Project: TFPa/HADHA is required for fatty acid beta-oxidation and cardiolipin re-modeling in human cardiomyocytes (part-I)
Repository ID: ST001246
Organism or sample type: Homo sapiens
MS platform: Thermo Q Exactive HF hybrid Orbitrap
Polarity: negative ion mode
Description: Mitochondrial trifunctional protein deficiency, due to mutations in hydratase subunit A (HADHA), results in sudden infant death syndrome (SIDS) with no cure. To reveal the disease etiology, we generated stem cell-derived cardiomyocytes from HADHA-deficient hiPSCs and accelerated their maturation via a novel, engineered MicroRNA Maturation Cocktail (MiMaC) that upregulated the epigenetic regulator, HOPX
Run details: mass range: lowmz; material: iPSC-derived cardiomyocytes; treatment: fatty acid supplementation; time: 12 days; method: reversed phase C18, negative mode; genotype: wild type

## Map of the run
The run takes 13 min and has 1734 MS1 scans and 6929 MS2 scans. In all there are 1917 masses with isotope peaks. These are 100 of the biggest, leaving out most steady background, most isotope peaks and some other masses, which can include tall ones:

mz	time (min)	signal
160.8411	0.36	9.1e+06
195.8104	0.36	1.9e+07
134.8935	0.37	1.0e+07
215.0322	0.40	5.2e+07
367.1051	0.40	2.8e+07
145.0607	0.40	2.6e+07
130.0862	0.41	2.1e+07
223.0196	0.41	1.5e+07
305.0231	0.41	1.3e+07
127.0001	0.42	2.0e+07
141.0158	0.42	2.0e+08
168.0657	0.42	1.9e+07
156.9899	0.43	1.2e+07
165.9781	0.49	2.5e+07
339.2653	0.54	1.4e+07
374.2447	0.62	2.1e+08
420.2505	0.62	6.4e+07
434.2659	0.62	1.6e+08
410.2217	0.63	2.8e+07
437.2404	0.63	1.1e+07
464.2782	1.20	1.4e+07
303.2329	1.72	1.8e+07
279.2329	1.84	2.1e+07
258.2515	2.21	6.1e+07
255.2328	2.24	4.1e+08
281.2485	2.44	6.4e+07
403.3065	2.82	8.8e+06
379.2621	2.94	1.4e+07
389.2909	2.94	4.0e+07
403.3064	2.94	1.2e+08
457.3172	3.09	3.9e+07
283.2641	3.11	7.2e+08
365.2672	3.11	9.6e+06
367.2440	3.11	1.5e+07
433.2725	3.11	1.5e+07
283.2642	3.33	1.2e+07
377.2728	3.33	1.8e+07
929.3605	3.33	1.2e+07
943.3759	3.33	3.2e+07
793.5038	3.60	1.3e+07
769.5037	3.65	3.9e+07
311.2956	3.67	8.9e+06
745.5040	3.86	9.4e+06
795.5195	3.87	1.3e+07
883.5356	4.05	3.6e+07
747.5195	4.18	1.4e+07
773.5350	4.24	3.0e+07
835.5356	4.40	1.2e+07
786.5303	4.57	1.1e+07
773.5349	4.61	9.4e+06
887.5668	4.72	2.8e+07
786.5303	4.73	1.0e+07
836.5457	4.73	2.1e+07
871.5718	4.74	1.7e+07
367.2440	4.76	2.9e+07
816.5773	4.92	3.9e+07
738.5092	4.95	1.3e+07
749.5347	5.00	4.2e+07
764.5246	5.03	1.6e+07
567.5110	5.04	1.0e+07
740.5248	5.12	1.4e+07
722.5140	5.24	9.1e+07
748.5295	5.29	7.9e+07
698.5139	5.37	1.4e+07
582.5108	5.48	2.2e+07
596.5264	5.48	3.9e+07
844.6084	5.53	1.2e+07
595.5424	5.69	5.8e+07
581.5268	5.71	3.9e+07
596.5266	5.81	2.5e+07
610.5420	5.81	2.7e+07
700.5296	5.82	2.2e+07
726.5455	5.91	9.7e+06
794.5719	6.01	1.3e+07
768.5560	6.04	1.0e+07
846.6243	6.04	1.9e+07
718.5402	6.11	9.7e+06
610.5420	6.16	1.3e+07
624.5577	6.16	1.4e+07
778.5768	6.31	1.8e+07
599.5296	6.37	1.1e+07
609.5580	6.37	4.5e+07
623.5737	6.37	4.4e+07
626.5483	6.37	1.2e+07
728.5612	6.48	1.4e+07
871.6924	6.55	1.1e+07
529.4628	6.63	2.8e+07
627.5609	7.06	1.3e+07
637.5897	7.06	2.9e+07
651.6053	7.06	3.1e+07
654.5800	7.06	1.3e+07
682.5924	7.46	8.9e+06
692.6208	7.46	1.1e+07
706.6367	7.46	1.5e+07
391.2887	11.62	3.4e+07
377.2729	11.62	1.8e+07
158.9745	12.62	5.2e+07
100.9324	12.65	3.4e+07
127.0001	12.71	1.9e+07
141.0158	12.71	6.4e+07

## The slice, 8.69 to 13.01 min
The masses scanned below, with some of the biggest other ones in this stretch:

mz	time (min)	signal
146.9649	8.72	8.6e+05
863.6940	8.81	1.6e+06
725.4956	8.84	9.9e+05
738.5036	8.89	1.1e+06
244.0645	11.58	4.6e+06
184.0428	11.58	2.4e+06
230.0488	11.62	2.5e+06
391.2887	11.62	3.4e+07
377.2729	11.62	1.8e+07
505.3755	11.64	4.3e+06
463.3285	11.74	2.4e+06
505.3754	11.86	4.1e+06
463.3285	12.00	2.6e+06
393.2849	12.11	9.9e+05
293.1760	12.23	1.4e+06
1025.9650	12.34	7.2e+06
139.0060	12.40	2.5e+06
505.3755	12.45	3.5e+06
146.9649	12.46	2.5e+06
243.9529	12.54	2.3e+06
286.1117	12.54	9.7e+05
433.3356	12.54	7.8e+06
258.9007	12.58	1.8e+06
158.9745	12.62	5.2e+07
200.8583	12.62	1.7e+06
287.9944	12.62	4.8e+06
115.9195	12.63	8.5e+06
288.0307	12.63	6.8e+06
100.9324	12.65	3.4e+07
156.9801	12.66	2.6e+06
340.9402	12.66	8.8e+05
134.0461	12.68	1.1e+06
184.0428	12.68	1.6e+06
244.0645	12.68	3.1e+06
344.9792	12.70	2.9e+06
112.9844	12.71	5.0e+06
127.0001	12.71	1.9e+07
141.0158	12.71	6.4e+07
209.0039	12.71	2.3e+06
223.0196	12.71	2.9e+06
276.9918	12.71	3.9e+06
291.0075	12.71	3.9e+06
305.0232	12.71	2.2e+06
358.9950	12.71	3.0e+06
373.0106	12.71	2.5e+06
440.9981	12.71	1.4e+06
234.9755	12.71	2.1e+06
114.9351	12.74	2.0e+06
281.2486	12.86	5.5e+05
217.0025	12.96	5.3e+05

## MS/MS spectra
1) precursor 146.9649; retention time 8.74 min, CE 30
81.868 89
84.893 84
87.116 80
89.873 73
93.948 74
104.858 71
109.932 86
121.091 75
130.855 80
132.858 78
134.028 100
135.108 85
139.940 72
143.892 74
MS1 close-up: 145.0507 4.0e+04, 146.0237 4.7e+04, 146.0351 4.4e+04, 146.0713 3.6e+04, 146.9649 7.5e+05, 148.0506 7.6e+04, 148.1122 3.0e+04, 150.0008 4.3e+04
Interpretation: Reads as inorganic or metal-containing ion. (p = 0.65)

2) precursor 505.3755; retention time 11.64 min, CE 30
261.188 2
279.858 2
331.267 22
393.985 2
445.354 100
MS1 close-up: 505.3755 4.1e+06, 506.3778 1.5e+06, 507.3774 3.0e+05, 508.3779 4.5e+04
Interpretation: Ion formula C27H53O8-; adduct and structure open. (p = 0.90).
Fragment ions: m/z 445.354 C25H49O6-

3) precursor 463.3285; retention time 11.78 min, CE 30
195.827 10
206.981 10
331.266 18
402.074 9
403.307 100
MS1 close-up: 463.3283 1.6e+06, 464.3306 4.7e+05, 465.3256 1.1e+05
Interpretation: Ion formula C24H47O8-; adduct and structure open. (p = 0.91).
Chance of each structure for C22H44O6 [M+CH3COO]-: 2-hexadecoxy-6-(hydroxymethyl)oxane-3,4,5-triol, CCCCCCCCCCCCCCCCOC1OC(CO)C(O)C(O)C1O 22% | none of these 78%
Fragment ions: m/z 403.307 C22H43O6-

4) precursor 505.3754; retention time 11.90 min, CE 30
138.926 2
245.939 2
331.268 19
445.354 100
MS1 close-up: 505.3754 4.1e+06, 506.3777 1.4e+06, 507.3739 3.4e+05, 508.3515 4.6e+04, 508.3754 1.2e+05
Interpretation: Ion formula C27H53O8-; adduct and structure open. (p = 0.92).
Fragment ions: m/z 445.354 C25H49O6-

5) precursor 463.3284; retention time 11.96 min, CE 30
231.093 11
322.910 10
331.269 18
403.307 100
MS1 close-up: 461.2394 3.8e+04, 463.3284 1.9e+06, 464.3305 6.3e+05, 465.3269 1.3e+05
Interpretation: Ion formula C24H47O8-; adduct and structure open. (p = 0.93).
Fragment ions: m/z 403.307 C22H43O6-

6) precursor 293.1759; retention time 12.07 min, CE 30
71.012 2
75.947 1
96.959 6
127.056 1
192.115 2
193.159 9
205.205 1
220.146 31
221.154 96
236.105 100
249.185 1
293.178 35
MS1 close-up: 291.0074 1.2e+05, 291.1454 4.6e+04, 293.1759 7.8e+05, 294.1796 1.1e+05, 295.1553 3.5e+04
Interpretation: Precursor ion composition C17H25O4-; no structure assigned.
Fragment ions: m/z 193.159 C13H21O- | m/z 220.146 C14H20O2-• | m/z 221.154 C14H21O2- | m/z 236.105 C13H16O4-• | m/z 293.178 C17H25O4- (precursor)

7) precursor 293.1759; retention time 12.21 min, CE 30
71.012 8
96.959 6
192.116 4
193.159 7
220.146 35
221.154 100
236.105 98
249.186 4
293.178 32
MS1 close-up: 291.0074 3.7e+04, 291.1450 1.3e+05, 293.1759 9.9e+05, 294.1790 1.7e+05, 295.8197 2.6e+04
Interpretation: C17H25O4-; most likely C17H26O4 as [M-H]-. No structure assigned. (p = 0.98).
Chance of each structure for C17H26O4 [M-H]-: CC(C)(C)C1=CC(O)(CCC(=O)O)C=C(C(C)(C)C)C1=O 29% | CCOC(=O)C1=CC(O)(C(C)(C)C)C(=O)C(C(C)(C)C)=C1 4% | (3,5-ditert-butyl-4-hydroxyphenyl) 3-hydroxypropanoate, CC(C)(C)c1cc(OC(=O)CCO)cc(C(C)(C)C)c1O 4% | none of these 63%
Fragment ions: m/z 193.159 C13H21O- | m/z 220.146 C14H20O2-• | m/z 221.154 C14H21O2- | m/z 236.105 C13H16O4-• | m/z 249.186 C16H25O2- | m/z 293.178 C17H25O4- (precursor)

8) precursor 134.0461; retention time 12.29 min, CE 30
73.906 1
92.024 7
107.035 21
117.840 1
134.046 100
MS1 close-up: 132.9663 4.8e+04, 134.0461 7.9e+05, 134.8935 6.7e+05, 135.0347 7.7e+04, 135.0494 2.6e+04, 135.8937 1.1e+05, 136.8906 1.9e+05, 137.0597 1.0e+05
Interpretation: Ion formula C4H8NO4-; adduct and structure open. (p = 0.92).
Fragment ions: m/z 107.035 C3H7O4- | m/z 134.046 C4H8NO4- (precursor)

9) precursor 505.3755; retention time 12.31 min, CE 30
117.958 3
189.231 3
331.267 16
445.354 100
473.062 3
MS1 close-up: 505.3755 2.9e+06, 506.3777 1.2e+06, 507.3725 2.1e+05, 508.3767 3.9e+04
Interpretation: Ion formula C27H53O8-; adduct and structure open. (p = 0.93).
Fragment ions: m/z 445.354 C25H49O6-

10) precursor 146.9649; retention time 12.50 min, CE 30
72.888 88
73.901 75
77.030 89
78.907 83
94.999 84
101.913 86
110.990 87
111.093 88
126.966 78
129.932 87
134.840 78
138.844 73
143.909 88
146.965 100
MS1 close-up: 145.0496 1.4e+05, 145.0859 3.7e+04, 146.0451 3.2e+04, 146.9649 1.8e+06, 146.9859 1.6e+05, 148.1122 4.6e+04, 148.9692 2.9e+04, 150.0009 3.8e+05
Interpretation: Reads as inorganic or metal-containing ion. (p = 0.65)

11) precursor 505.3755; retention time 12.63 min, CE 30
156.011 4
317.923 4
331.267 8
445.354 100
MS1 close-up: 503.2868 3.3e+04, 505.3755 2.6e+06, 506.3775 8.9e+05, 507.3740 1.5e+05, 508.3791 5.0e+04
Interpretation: Ion formula C27H53O8-; adduct and structure open. (p = 0.93).
Fragment ions: m/z 445.354 C25H49O6-

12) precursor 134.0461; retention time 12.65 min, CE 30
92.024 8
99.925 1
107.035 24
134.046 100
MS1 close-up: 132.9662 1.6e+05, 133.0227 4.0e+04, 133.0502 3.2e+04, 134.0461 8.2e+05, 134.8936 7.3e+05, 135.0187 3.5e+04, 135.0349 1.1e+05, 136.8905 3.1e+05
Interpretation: Ion formula C4H8NO4-; adduct and structure open. This scan alone may not settle the call. (p = 0.91).
Fragment ions: m/z 107.035 C3H7O4- | m/z 134.046 C4H8NO4- (precursor)

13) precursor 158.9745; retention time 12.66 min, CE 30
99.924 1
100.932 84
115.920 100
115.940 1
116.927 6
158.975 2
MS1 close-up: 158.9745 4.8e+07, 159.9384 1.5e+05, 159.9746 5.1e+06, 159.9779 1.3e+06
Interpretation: Reads as inorganic or metal-containing ion. (p = 0.80)

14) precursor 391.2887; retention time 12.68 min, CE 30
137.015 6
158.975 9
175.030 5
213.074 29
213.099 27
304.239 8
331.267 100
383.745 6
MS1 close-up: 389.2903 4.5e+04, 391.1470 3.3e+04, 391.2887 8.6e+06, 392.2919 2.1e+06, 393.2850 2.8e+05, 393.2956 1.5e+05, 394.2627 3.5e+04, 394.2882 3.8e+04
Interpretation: Precursor loses C2H4O2 to 331.267. Tentative formulas, best first: C21H43O4S- 0.22. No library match.

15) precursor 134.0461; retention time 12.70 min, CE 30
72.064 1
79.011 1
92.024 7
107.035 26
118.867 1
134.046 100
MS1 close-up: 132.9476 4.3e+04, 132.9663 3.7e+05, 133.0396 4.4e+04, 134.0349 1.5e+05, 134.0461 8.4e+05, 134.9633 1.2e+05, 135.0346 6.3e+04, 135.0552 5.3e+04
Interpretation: Ion formula C4H8NO4-; adduct and structure open. (p = 0.92).
Fragment ions: m/z 107.035 C3H7O4- | m/z 134.046 C4H8NO4- (precursor)

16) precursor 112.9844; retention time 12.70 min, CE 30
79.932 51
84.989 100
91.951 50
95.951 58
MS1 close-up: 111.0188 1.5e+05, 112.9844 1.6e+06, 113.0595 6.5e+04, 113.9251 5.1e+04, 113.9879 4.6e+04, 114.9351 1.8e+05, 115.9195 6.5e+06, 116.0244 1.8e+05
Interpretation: Reads as inorganic or metal-containing ion. (p = 0.65)

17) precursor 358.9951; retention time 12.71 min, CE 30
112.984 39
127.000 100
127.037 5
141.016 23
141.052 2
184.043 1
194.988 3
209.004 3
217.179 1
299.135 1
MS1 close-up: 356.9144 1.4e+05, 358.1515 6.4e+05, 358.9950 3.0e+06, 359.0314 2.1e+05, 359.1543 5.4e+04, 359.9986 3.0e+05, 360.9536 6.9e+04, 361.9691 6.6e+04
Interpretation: Reads as salt cluster ion (C8H9O8F3Na3-). (p = 0.96)

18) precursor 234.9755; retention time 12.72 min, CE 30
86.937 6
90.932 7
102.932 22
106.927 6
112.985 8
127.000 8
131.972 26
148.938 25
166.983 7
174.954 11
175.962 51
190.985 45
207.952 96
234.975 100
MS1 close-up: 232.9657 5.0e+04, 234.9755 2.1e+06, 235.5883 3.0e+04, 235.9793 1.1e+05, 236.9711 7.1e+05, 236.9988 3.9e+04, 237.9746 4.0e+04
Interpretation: Reads as inorganic or metal-containing ion. (p = 0.80)

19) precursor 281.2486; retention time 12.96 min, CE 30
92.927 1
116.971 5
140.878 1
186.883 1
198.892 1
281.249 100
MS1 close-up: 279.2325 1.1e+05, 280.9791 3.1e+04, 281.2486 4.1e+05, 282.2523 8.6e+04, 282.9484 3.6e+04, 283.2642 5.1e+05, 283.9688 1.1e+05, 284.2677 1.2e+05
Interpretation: Reads as inorganic or metal-containing ion. This scan alone may not settle the call. (p = 0.78)

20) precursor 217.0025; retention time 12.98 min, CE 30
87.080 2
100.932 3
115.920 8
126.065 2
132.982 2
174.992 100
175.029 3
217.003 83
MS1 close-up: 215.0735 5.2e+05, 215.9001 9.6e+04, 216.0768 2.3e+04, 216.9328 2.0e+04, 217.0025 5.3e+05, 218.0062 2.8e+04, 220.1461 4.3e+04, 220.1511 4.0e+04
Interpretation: Best ion formula, uncertain: C7H6ClN2O4-. This scan alone may not settle the call. (p = 0.71).
Fragment ions: m/z 174.992 C5H4ClN2O3- | m/z 217.003 C7H6ClN2O4- (precursor)

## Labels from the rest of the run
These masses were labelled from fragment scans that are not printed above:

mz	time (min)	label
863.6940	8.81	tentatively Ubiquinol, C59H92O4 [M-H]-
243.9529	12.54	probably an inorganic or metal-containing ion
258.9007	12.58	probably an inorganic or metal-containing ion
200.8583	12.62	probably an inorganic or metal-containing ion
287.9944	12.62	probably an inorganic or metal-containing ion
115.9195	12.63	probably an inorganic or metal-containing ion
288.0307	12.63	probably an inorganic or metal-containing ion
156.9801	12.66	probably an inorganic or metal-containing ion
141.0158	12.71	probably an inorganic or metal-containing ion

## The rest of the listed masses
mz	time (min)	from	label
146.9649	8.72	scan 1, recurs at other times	probably an inorganic or metal-containing ion (perhaps background, or a peak's tail)
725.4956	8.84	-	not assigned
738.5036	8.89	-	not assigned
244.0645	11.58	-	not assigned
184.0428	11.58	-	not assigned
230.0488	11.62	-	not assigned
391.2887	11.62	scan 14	not assigned
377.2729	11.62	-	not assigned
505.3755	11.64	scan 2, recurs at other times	C27H53O8- (perhaps background, or a peak's tail)
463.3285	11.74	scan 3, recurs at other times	C24H47O8- (perhaps background, or a peak's tail)
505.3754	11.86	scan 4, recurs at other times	C27H53O8- (perhaps background, or a peak's tail)
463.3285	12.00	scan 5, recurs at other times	C24H47O8- (perhaps background, or a peak's tail)
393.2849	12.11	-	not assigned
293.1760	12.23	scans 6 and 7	probably C17H26O4 [M-H]-
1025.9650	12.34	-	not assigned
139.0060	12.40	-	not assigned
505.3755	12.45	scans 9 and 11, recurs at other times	C27H53O8- (perhaps background, or a peak's tail)
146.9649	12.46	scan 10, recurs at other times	probably an inorganic or metal-containing ion (perhaps background, or a peak's tail)
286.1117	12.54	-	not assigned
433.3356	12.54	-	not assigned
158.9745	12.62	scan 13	probably an inorganic or metal-containing ion
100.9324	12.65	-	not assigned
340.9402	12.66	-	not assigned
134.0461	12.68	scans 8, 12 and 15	C4H8NO4-
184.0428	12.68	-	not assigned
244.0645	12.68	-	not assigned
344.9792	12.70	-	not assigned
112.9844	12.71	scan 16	probably an inorganic or metal-containing ion
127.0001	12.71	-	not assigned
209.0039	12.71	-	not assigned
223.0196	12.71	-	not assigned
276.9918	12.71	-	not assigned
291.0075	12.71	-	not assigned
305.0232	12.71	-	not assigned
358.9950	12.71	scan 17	probably a salt cluster ion
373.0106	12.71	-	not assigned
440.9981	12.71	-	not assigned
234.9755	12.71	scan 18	probably an inorganic or metal-containing ion
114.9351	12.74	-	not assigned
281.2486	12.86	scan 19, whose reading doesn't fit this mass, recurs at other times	not assigned (perhaps background, or a peak's tail)
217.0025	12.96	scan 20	tentatively C7H6ClN2O4-